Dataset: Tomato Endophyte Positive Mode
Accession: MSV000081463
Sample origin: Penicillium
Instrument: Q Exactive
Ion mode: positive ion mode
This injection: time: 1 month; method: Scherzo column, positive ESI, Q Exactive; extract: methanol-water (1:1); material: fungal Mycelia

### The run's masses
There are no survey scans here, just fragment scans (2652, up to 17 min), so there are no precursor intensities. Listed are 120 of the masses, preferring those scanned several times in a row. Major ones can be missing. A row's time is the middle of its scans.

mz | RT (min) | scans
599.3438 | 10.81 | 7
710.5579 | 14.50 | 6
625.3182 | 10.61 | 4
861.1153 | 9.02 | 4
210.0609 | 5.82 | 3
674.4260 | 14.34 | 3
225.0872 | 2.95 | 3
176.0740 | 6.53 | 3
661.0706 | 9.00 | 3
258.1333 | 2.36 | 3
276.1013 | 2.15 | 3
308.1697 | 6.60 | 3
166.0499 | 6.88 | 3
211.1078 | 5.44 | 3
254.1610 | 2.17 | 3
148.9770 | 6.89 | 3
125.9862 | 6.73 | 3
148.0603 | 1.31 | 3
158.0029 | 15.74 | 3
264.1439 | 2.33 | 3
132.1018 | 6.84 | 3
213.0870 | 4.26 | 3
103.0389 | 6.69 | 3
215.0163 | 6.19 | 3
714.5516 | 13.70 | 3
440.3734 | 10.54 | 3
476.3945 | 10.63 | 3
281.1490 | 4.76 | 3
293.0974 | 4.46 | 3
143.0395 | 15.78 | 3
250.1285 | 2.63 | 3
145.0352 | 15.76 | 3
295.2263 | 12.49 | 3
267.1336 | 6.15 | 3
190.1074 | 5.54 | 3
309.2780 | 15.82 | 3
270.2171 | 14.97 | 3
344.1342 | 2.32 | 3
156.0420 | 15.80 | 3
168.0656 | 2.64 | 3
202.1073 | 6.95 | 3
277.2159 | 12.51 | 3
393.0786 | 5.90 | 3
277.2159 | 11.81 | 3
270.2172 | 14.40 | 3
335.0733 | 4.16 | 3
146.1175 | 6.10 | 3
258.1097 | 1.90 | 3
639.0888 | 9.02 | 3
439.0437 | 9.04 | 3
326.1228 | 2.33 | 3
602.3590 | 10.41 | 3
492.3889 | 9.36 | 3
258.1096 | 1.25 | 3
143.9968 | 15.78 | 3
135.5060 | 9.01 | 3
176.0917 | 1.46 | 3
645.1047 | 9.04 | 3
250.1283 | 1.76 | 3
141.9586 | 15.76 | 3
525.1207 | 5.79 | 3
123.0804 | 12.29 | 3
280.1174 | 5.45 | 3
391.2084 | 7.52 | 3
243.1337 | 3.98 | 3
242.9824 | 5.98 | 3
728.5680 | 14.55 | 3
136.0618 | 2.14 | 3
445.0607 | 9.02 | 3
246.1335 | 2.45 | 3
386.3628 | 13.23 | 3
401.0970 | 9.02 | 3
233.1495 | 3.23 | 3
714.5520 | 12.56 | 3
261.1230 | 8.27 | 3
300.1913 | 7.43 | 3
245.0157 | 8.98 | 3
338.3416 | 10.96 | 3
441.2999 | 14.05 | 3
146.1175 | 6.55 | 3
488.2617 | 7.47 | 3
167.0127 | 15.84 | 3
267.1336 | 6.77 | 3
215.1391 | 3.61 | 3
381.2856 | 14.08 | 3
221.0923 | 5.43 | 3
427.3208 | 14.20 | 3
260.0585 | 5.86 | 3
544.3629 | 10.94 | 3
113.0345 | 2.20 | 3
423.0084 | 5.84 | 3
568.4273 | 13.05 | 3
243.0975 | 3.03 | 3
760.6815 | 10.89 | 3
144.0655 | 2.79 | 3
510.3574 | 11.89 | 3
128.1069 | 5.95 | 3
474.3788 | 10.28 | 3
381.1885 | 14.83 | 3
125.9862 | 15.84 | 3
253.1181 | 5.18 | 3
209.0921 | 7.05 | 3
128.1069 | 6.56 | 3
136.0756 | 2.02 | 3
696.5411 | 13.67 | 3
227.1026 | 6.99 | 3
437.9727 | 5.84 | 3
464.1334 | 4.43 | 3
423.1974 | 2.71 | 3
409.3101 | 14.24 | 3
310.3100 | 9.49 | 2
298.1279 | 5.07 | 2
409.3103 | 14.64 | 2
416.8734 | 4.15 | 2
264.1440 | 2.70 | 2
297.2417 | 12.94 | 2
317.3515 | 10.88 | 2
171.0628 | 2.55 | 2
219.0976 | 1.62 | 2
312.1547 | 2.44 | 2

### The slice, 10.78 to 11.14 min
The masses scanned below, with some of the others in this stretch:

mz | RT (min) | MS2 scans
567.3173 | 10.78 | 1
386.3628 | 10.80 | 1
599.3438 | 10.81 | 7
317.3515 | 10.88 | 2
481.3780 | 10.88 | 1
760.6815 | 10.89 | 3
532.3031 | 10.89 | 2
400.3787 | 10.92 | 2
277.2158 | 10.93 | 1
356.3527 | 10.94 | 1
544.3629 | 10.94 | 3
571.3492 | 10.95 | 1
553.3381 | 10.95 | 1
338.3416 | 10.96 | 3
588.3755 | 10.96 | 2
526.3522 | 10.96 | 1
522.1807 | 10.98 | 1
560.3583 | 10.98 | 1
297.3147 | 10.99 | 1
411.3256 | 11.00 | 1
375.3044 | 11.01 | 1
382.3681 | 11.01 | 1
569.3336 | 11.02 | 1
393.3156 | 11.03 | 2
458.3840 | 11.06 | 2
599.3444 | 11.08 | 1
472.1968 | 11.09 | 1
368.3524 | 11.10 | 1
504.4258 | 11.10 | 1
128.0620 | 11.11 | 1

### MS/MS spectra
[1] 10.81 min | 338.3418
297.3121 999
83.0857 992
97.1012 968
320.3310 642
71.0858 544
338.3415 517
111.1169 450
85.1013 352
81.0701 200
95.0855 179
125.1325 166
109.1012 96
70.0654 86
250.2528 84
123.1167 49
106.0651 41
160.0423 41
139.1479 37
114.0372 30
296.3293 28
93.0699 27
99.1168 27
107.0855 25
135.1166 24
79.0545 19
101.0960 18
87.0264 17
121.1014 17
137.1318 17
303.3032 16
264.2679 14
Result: Composition C22H44NO+; not identified further.
Peaks:
70.0654 C4H8N+
71.0858 C5H11+
81.0701 C6H9+
83.0857 C6H11+
85.1013 C6H13+
95.0855 C7H11+
97.1012 C7H13+
109.1012 C8H13+
111.1169 C8H15+
123.1167 C9H15+
125.1325 C9H17+
250.2528 C17H32N+ (C5H12O lost)
320.3310 C22H42N+ (H2O lost)
338.3415 C22H44NO+ precursor

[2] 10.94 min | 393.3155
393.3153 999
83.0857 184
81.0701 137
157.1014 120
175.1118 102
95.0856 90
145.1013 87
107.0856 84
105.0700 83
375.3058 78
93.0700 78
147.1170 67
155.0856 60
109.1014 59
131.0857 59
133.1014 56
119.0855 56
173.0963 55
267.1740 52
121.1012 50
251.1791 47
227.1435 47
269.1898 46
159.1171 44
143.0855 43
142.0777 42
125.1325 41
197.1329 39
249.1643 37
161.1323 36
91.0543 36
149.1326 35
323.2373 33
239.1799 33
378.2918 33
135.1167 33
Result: Composition C28H41O+; not identified further.
Peaks:
81.0701 C6H9+
83.0857 C6H11+
91.0543 C7H7+
93.0700 C7H9+
95.0856 C7H11+
105.0700 C8H9+
107.0856 C8H11+
109.1014 C8H13+
119.0855 C9H11+
121.1012 C9H13+
125.1325 C9H17+
131.0857 C10H11+
133.1014 C10H13+
135.1167 C10H15+
142.0777 C11H10+•
143.0855 C11H11+
145.1013 C11H13+
147.1170 C11H15+
149.1326 C11H17+
155.0856 C12H11+
157.1014 C12H13+
159.1171 C12H15+
161.1323 C12H17+
173.0963 C12H13O+
175.1118 C12H15O+
197.1329 C15H17+ (C13H24O lost)
227.1435 C16H19O+ (C12H22 lost)
239.1799 C18H23+ (C10H18O lost)
249.1643 C19H21+ (C9H20O lost)
251.1791 C19H23+ (C9H18O lost)
267.1740 C19H23O+ (C9H18 lost)
269.1898 C19H25O+ (C9H16 lost)
323.2373 C23H31O+ (C5H10 lost)
375.3058 C28H39+ (H2O lost)
378.2918 C27H38O+•
393.3153 C28H41O+ precursor

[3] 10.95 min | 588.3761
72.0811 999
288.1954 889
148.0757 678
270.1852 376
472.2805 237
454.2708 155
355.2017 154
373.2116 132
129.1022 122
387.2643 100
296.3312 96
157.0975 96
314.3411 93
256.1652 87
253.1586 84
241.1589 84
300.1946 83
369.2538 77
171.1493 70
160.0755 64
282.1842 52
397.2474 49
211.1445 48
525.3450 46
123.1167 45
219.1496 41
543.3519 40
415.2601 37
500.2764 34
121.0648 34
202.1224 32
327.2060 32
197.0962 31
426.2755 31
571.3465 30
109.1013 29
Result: Fragments with one fitting formula: 171.1493 C9H19N2O+, 157.0975 C7H13N2O2+, 129.1022 C6H13N2O+, 72.0811 C4H10N+. Candidate ion formulas, none certain: C31H50N5O6+ 0.43. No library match.

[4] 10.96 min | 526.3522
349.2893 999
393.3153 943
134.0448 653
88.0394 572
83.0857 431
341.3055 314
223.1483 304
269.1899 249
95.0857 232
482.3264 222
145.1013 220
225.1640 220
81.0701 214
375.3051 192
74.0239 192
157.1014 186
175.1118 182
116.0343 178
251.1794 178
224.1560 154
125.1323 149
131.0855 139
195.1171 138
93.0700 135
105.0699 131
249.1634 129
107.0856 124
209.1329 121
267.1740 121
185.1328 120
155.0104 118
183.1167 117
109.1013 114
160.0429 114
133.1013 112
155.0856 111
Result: Best ion formula, uncertain: C32H48NO5+. This ion alone may not settle the call.
Peaks:
74.0239 C2H4NO2+
81.0701 C6H9+
83.0857 C6H11+
88.0394 C3H6NO2+
93.0700 C7H9+
95.0857 C7H11+
105.0699 C8H9+
107.0856 C8H11+
109.1013 C8H13+
116.0343 C4H6NO3+
125.1323 C9H17+
131.0855 C10H11+
133.1013 C10H13+
134.0448 C4H8NO4+
145.1013 C11H13+
155.0856 C12H11+
157.1014 C12H13+
175.1118 C12H15O+
183.1167 C14H15+
185.1328 C14H17+
195.1171 C15H15+
209.1329 C16H17+
223.1483 C17H19+
224.1560 C17H20+•
225.1640 C17H21+
249.1634 C19H21+
251.1794 C19H23+
267.1740 C19H23O+
269.1899 C19H25O+
341.3055 C21H41O3+ (C11H7NO2 lost)
349.2893 C26H37+ (C6H11NO5 lost)
375.3051 C28H39+ (C4H9NO5 lost)
393.3153 C28H41O+ (C4H7NO4 lost)
482.3264 C30H44NO4+ (C2H4O lost)

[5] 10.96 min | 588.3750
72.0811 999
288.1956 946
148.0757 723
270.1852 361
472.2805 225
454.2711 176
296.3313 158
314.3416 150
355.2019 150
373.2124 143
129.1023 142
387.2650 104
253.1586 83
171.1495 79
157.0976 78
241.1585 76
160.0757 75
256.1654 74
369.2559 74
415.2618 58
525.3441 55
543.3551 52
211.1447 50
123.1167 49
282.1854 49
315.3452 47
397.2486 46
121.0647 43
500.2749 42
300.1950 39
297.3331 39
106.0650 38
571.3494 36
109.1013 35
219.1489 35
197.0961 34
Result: Candidate ion formulas, none certain: C31H50N5O6+ 0.59. Top candidate: [M+H]+ of C31H49N5O6. If C31H50N5O6+: peaks explained: 543.3551 C30H47N4O5+, 525.3441 C30H45N4O4+, 500.2749 C27H38N3O6+, 472.2805 C26H38N3O5+, 454.2711 C26H36N3O4+, 397.2486 C24H33N2O3+, 387.2650 C23H35N2O3+, 373.2124 C21H29N2O4+, 355.2019 C21H27N2O3+, 314.3416 C20H44NO+, 296.3313 C20H42N+, 288.1956 C18H26NO2+, 282.1854 C19H24NO+, 270.1852 C18H24NO+, 256.1654 C12H22N3O3+, 253.1586 C18H21O+, 241.1585 C17H21O+, 211.1447 C11H19N2O2+, 171.1495 C9H19N2O+, 160.0757 C10H10NO+, 157.0976 C7H13N2O2+, 148.0757 C9H10NO+, 129.1023 C6H13N2O+, 123.1167 C9H15+, 121.0647 C8H9O+, 72.0811 C4H10N+. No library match.

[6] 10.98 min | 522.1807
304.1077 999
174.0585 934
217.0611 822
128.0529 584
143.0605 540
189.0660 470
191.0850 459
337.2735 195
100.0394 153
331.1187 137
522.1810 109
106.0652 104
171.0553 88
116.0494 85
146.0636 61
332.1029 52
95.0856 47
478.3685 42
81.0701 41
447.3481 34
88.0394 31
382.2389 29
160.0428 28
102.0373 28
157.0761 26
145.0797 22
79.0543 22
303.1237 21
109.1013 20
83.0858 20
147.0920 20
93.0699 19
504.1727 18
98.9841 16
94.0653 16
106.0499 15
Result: C26H28N5O5S+; most likely C26H27N5O5S as [M+H]+. No structure assigned.
Peaks:
81.0701 C6H9+
95.0856 C7H11+
100.0394 C4H6NO2+
106.0652 C7H8N+
116.0494 C8H6N+
128.0529 C6H10NS+
143.0605 C9H7N2+
146.0636 C6H12NOS+
174.0585 C7H12NO2S+
189.0660 C10H9N2O2+
331.1187 C19H15N4O2+ (C7H13NO3S lost)
522.1810 C26H28N5O5S+ precursor

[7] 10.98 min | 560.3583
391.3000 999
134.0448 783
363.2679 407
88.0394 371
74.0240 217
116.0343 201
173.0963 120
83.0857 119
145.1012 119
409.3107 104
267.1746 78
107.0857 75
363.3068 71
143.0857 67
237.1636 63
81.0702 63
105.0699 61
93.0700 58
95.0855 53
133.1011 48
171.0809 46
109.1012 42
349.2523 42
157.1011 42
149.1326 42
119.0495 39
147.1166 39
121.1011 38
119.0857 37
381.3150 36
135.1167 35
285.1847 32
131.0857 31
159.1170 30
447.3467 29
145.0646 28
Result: C32H50NO7+; most likely C32H49NO7 as [M+H]+. No structure assigned.
Peaks:
74.0240 C2H4NO2+
81.0702 C6H9+
83.0857 C6H11+
88.0394 C3H6NO2+
93.0700 C7H9+
95.0855 C7H11+
105.0699 C8H9+
107.0857 C8H11+
109.1012 C8H13+
116.0343 C4H6NO3+
133.1011 C10H13+
134.0448 C4H8NO4+
143.0857 C11H11+
145.1012 C11H13+
149.1326 C11H17+
157.1011 C12H13+
171.0809 C12H11O+
173.0963 C12H13O+
237.1636 C18H21+
267.1746 C19H23O+
349.2523 C25H33O+
363.2679 C26H35O+ (C6H15NO6 lost)
391.3000 C28H39O+ (C4H11NO6 lost)
409.3107 C28H41O2+ (C4H9NO5 lost)

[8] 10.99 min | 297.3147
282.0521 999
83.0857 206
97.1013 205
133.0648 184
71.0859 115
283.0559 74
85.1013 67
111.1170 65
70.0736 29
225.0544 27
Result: Fragments with one fitting formula: 111.1170 C8H15+, 97.1013 C7H13+, 85.1013 C6H13+, 83.0857 C6H11+, 71.0859 C5H11+. Formula: undetermined. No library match.

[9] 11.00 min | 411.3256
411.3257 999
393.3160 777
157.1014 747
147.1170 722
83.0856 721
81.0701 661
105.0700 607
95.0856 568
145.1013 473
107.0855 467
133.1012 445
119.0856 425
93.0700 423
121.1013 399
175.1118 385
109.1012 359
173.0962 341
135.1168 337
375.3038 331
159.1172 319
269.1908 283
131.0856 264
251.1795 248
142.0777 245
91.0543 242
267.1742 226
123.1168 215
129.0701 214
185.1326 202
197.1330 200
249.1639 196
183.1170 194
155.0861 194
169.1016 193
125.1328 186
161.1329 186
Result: Composition C28H43O2+; not identified further.
Peaks:
81.0701 C6H9+
83.0856 C6H11+
91.0543 C7H7+
93.0700 C7H9+
95.0856 C7H11+
105.0700 C8H9+
107.0855 C8H11+
109.1012 C8H13+
119.0856 C9H11+
121.1013 C9H13+
123.1168 C9H15+
125.1328 C9H17+
129.0701 C10H9+
131.0856 C10H11+
133.1012 C10H13+
135.1168 C10H15+
142.0777 C11H10+•
145.1013 C11H13+
147.1170 C11H15+
155.0861 C12H11+
157.1014 C12H13+
159.1172 C12H15+
161.1329 C12H17+
169.1016 C13H13+
173.0962 C12H13O+
175.1118 C12H15O+
183.1170 C14H15+
185.1326 C14H17+
197.1330 C15H17+
251.1795 C19H23+ (C9H20O2 lost)
267.1742 C19H23O+ (C9H20O lost)
269.1908 C19H25O+ (C9H18O lost)
375.3038 C28H39+ (2 H2O lost)
393.3160 C28H41O+ (H2O lost)
411.3257 C28H43O2+ precursor

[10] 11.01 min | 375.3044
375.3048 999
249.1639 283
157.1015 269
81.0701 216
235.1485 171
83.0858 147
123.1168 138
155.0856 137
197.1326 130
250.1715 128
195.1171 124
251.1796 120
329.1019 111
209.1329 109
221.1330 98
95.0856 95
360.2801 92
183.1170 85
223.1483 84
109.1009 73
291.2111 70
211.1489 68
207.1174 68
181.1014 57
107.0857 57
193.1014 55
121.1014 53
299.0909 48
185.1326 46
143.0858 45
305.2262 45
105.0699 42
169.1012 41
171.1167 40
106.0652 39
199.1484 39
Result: Composition C28H39+; not identified further.
Peaks:
81.0701 C6H9+
83.0858 C6H11+
95.0856 C7H11+
105.0699 C8H9+
107.0857 C8H11+
109.1009 C8H13+
121.1014 C9H13+
123.1168 C9H15+
143.0858 C11H11+
155.0856 C12H11+
157.1015 C12H13+
169.1012 C13H13+
171.1167 C13H15+
181.1014 C14H13+ (C14H26 lost)
183.1170 C14H15+ (C14H24 lost)
185.1326 C14H17+ (C14H22 lost)
193.1014 C15H13+ (C13H26 lost)
195.1171 C15H15+ (C13H24 lost)
197.1326 C15H17+ (C13H22 lost)
199.1484 C15H19+ (C13H20 lost)
207.1174 C16H15+ (C12H24 lost)
209.1329 C16H17+ (C12H22 lost)
211.1489 C16H19+ (C12H20 lost)
221.1330 C17H17+ (C11H22 lost)
223.1483 C17H19+ (C11H20 lost)
235.1485 C18H19+ (C10H20 lost)
249.1639 C19H21+ (C9H18 lost)
250.1715 C19H22+•
251.1796 C19H23+ (C9H16 lost)
291.2111 C22H27+ (C6H12 lost)
305.2262 C23H29+ (C5H10 lost)
360.2801 C27H36+•
375.3048 C28H39+ precursor

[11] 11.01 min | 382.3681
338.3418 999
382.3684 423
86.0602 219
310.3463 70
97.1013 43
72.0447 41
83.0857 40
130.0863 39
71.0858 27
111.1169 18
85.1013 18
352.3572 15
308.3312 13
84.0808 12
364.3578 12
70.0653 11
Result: Composition C24H48NO2+; not identified further.
Peaks:
72.0447 C3H6NO+
83.0857 C6H11+
86.0602 C4H8NO+
97.1013 C7H13+
310.3463 C21H44N+ (C3H4O2 lost)
338.3418 C22H44NO+ (C2H4O lost)
382.3684 C24H48NO2+ precursor

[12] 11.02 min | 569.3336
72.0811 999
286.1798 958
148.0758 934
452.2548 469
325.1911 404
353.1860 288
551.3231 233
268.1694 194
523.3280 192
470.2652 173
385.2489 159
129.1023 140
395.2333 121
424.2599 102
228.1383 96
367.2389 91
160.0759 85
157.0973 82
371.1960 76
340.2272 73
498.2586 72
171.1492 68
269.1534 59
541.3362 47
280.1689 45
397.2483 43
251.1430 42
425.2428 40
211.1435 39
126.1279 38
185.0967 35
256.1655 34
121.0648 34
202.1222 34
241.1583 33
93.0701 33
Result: C31H45N4O6+; most likely C31H44N4O6 as [M+H]+. No structure assigned.
Peaks:
72.0811 C4H10N+
129.1023 C6H13N2O+
148.0758 C9H10NO+
157.0973 C7H13N2O2+
160.0759 C10H10NO+
171.1492 C9H19N2O+
228.1383 C15H18NO+
251.1430 C18H19O+
268.1694 C18H22NO+
269.1534 C18H21O2+
280.1689 C19H22NO+
286.1798 C18H24NO2+
325.1911 C20H25N2O2+
340.2272 C22H30NO2+
353.1860 C21H25N2O3+
367.2389 C23H31N2O2+
371.1960 C21H27N2O4+ (C10H18N2O2 lost)
385.2489 C23H33N2O3+ (C8H12N2O3 lost)
395.2333 C24H31N2O3+ (C7H14N2O3 lost)
397.2483 C24H33N2O3+ (C7H12N2O3 lost)
424.2599 C25H34N3O3+ (C6H11NO3 lost)
425.2428 C25H33N2O4+ (C6H12N2O2 lost)
452.2548 C26H34N3O4+ (C5H11NO2 lost)
470.2652 C26H36N3O5+ (C5H9NO lost)
498.2586 C27H36N3O6+ (C4H9N lost)
523.3280 C30H43N4O4+ (CH2O2 lost)
551.3231 C31H43N4O5+ (H2O lost)

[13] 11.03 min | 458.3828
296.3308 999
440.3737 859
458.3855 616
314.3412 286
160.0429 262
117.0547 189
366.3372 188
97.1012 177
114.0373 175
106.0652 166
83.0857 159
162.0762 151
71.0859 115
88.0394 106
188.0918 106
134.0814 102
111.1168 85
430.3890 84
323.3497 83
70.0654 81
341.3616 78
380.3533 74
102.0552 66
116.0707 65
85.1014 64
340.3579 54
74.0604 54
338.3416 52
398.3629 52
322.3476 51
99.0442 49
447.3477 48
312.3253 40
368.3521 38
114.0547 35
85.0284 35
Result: Composition C26H52NO5+; not identified further.
Peaks:
70.0654 C4H8N+
71.0859 C5H11+
74.0604 C3H8NO+
83.0857 C6H11+
85.1014 C6H13+
88.0394 C3H6NO2+
97.1012 C7H13+
99.0442 C5H7O2+
102.0552 C4H8NO2+
106.0652 C7H8N+
111.1168 C8H15+
116.0707 C5H10NO2+
117.0547 C5H9O3+
134.0814 C5H12NO3+
162.0762 C6H12NO4+
188.0918 C8H14NO4+
296.3308 C20H42N+ (C6H10O5 lost)
312.3253 C20H42NO+ (C6H10O4 lost)
314.3412 C20H44NO+ (C6H8O4 lost)
322.3476 C22H44N+ (C4H8O5 lost)
338.3416 C22H44NO+ (C4H8O4 lost)
340.3579 C22H46NO+ (C4H6O4 lost)
366.3372 C23H44NO2+ (C3H8O3 lost)
380.3533 C24H46NO2+ (C2H6O3 lost)
398.3629 C24H48NO3+ (C2H4O2 lost)
430.3890 C25H52NO4+ (CO lost)
440.3737 C26H50NO4+ (H2O lost)
458.3855 C26H52NO5+ precursor

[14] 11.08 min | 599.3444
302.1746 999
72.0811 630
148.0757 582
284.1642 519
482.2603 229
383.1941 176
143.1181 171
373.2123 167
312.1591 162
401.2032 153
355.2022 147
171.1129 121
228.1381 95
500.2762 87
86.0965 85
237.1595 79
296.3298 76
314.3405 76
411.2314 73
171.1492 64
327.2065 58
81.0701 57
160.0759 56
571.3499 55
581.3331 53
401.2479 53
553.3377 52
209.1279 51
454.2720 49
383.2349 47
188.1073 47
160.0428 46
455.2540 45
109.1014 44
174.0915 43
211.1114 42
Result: Best ion formula, uncertain: C32H47N4O7+.
Peaks:
72.0811 C4H10N+
81.0701 C6H9+
86.0965 C5H12N+
109.1014 C8H13+
143.1181 C7H15N2O+
148.0757 C9H10NO+
160.0759 C10H10NO+
171.1129 C8H15N2O2+
171.1492 C9H19N2O+
174.0915 C11H12NO+
188.1073 C12H14NO+
209.1279 C11H17N2O2+
211.1114 C15H15O+
228.1381 C15H18NO+
237.1595 C13H21N2O2+
284.1642 C18H22NO2+
302.1746 C18H24NO3+
312.1591 C19H22NO3+
327.2065 C20H27N2O2+
355.2022 C21H27N2O3+
373.2123 C21H29N2O4+
401.2032 C17H29N4O7+ (C15H18 lost)
401.2479 C28H33O2+ (C4H14N4O5 lost)
411.2314 C29H31O2+
455.2540 C26H35N2O5+ (C6H12N2O2 lost)
500.2762 C27H38N3O6+ (C5H9NO lost)
553.3377 C31H45N4O5+ (CH2O2 lost)
571.3499 C31H47N4O6+ (CO lost)
581.3331 C32H45N4O6+ (H2O lost)

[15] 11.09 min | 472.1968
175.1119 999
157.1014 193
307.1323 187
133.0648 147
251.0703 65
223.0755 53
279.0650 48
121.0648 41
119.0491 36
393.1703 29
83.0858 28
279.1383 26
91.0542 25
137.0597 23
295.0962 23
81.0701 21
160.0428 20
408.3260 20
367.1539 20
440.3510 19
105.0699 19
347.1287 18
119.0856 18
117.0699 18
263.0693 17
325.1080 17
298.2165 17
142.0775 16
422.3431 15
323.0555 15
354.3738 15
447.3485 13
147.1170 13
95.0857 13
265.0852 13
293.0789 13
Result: [M+NH4]+ of C25H26O8; best candidate, uncertain: COC(=O)C1(Cc2ccc(O)c(CC=C(C)C)c2)OC(=O)C(OC)=C1c1ccc(O)c(O)c1.
Possible structures for C25H26O8 [M+NH4]+ (probability):
COC(=O)C1(Cc2ccc(O)c(CC=C(C)C)c2)OC(=O)C(OC)=C1c1ccc(O)c(O)c1, p=0.55
COC(=O)C1(Cc2ccc3c(c2)CCC(C)(C)O3)OC(=O)C(OC)=C1c1ccc(O)c(O)c1 (in silico), p=0.07
none of these, p=0.38
Peaks:
121.0648 C8H9O+
133.0648 C9H9O+
157.1014 C12H13+
175.1119 C12H15O+
223.0755 C15H11O2+
251.0703 C16H11O3+
279.0650 C17H11O4+ (C8H19NO4 lost)
307.1323 C20H19O3+ (C5H11NO5 lost)

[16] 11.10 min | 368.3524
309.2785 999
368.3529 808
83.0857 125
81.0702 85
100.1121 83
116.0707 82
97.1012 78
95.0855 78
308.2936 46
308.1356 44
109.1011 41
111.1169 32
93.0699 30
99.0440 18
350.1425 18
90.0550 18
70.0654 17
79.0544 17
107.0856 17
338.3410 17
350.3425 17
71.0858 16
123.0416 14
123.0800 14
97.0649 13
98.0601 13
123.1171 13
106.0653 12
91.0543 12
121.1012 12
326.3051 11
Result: Tentatively the lipid FA 18:1 ester of choline (C23H46NO2, [M]+).
Peaks:
81.0702 C6H9+
83.0857 C6H11+
95.0855 C7H11+
97.1012 C7H13+
100.1121 C6H14N+
109.1011 C8H13+
116.0707 C5H10NO2+
308.2936 C20H38NO+ (C3H8O lost)
309.2785 C20H37O2+ (C3H9N lost)
368.3529 C23H46NO2+ precursor

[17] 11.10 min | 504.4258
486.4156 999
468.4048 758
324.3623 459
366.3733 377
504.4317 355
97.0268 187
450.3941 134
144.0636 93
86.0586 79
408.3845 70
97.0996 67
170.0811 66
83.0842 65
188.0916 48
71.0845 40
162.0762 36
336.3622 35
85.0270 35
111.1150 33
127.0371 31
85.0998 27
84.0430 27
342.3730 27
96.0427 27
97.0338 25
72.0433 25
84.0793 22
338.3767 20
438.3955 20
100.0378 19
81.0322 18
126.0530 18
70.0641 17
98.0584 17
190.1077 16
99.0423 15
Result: C28H58NO6+; most likely C28H57NO6 as [M+H]+. No structure assigned.
Possible structures for C28H57NO6 [M+H]+ (probability):
CCCCCCCCCCCCCCCCCCCC(O)C(C)NC(C=O)C(O)C(O)C(O)CO (in silico), p=0.10
CCCCCCCCCCCCCCCCCCCCC(O)CNC(C=O)C(O)C(O)C(O)CO (in silico), p=0.03
none of these, p=0.87
Peaks:
170.0811 C8H12NO3+
188.0916 C8H14NO4+
324.3623 C22H46N+ (C6H12O6 lost)
366.3733 C24H48NO+ (C4H10O5 lost)
408.3845 C26H50NO2+
450.3941 C28H52NO3+ (3 H2O lost)
468.4048 C28H54NO4+ (2 H2O lost)
486.4156 C28H56NO5+ (H2O lost)
504.4317 C28H58NO6+ precursor

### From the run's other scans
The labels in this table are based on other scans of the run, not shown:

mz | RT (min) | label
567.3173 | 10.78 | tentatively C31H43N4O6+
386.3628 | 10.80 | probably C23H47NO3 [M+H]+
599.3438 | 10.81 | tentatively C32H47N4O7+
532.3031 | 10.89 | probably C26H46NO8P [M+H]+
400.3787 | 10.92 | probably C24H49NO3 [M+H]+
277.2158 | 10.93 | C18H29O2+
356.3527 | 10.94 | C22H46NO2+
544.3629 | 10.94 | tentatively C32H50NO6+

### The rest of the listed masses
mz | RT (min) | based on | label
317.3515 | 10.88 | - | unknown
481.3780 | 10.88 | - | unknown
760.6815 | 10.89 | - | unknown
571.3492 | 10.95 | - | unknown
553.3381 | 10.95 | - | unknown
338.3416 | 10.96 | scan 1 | C22H44NO+
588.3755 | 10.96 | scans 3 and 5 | unknown
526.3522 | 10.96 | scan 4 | tentatively C32H48NO5+
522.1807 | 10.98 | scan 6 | probably C26H27N5O5S [M+H]+
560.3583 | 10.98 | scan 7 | probably C32H49NO7 [M+H]+
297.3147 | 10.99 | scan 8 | unknown
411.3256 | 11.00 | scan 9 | C28H43O2+
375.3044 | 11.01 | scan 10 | C28H39+
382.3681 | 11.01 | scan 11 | C24H48NO2+
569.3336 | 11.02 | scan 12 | probably C31H44N4O6 [M+H]+
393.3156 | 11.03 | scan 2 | C28H41O+
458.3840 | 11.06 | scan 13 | C26H52NO5+
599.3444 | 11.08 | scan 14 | tentatively C32H47N4O7+
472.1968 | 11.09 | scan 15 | tentatively COC(=O)C1(Cc2ccc(O)c(CC=C(C)C)c2)OC(=O)C(OC)=C1c1ccc(O)c(O)c1, C25H26O8 [M+NH4]+
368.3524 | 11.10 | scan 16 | tentatively FA 18:1 ester of choline, C23H46NO2 [M]+
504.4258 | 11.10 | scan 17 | probably C28H57NO6 [M+H]+
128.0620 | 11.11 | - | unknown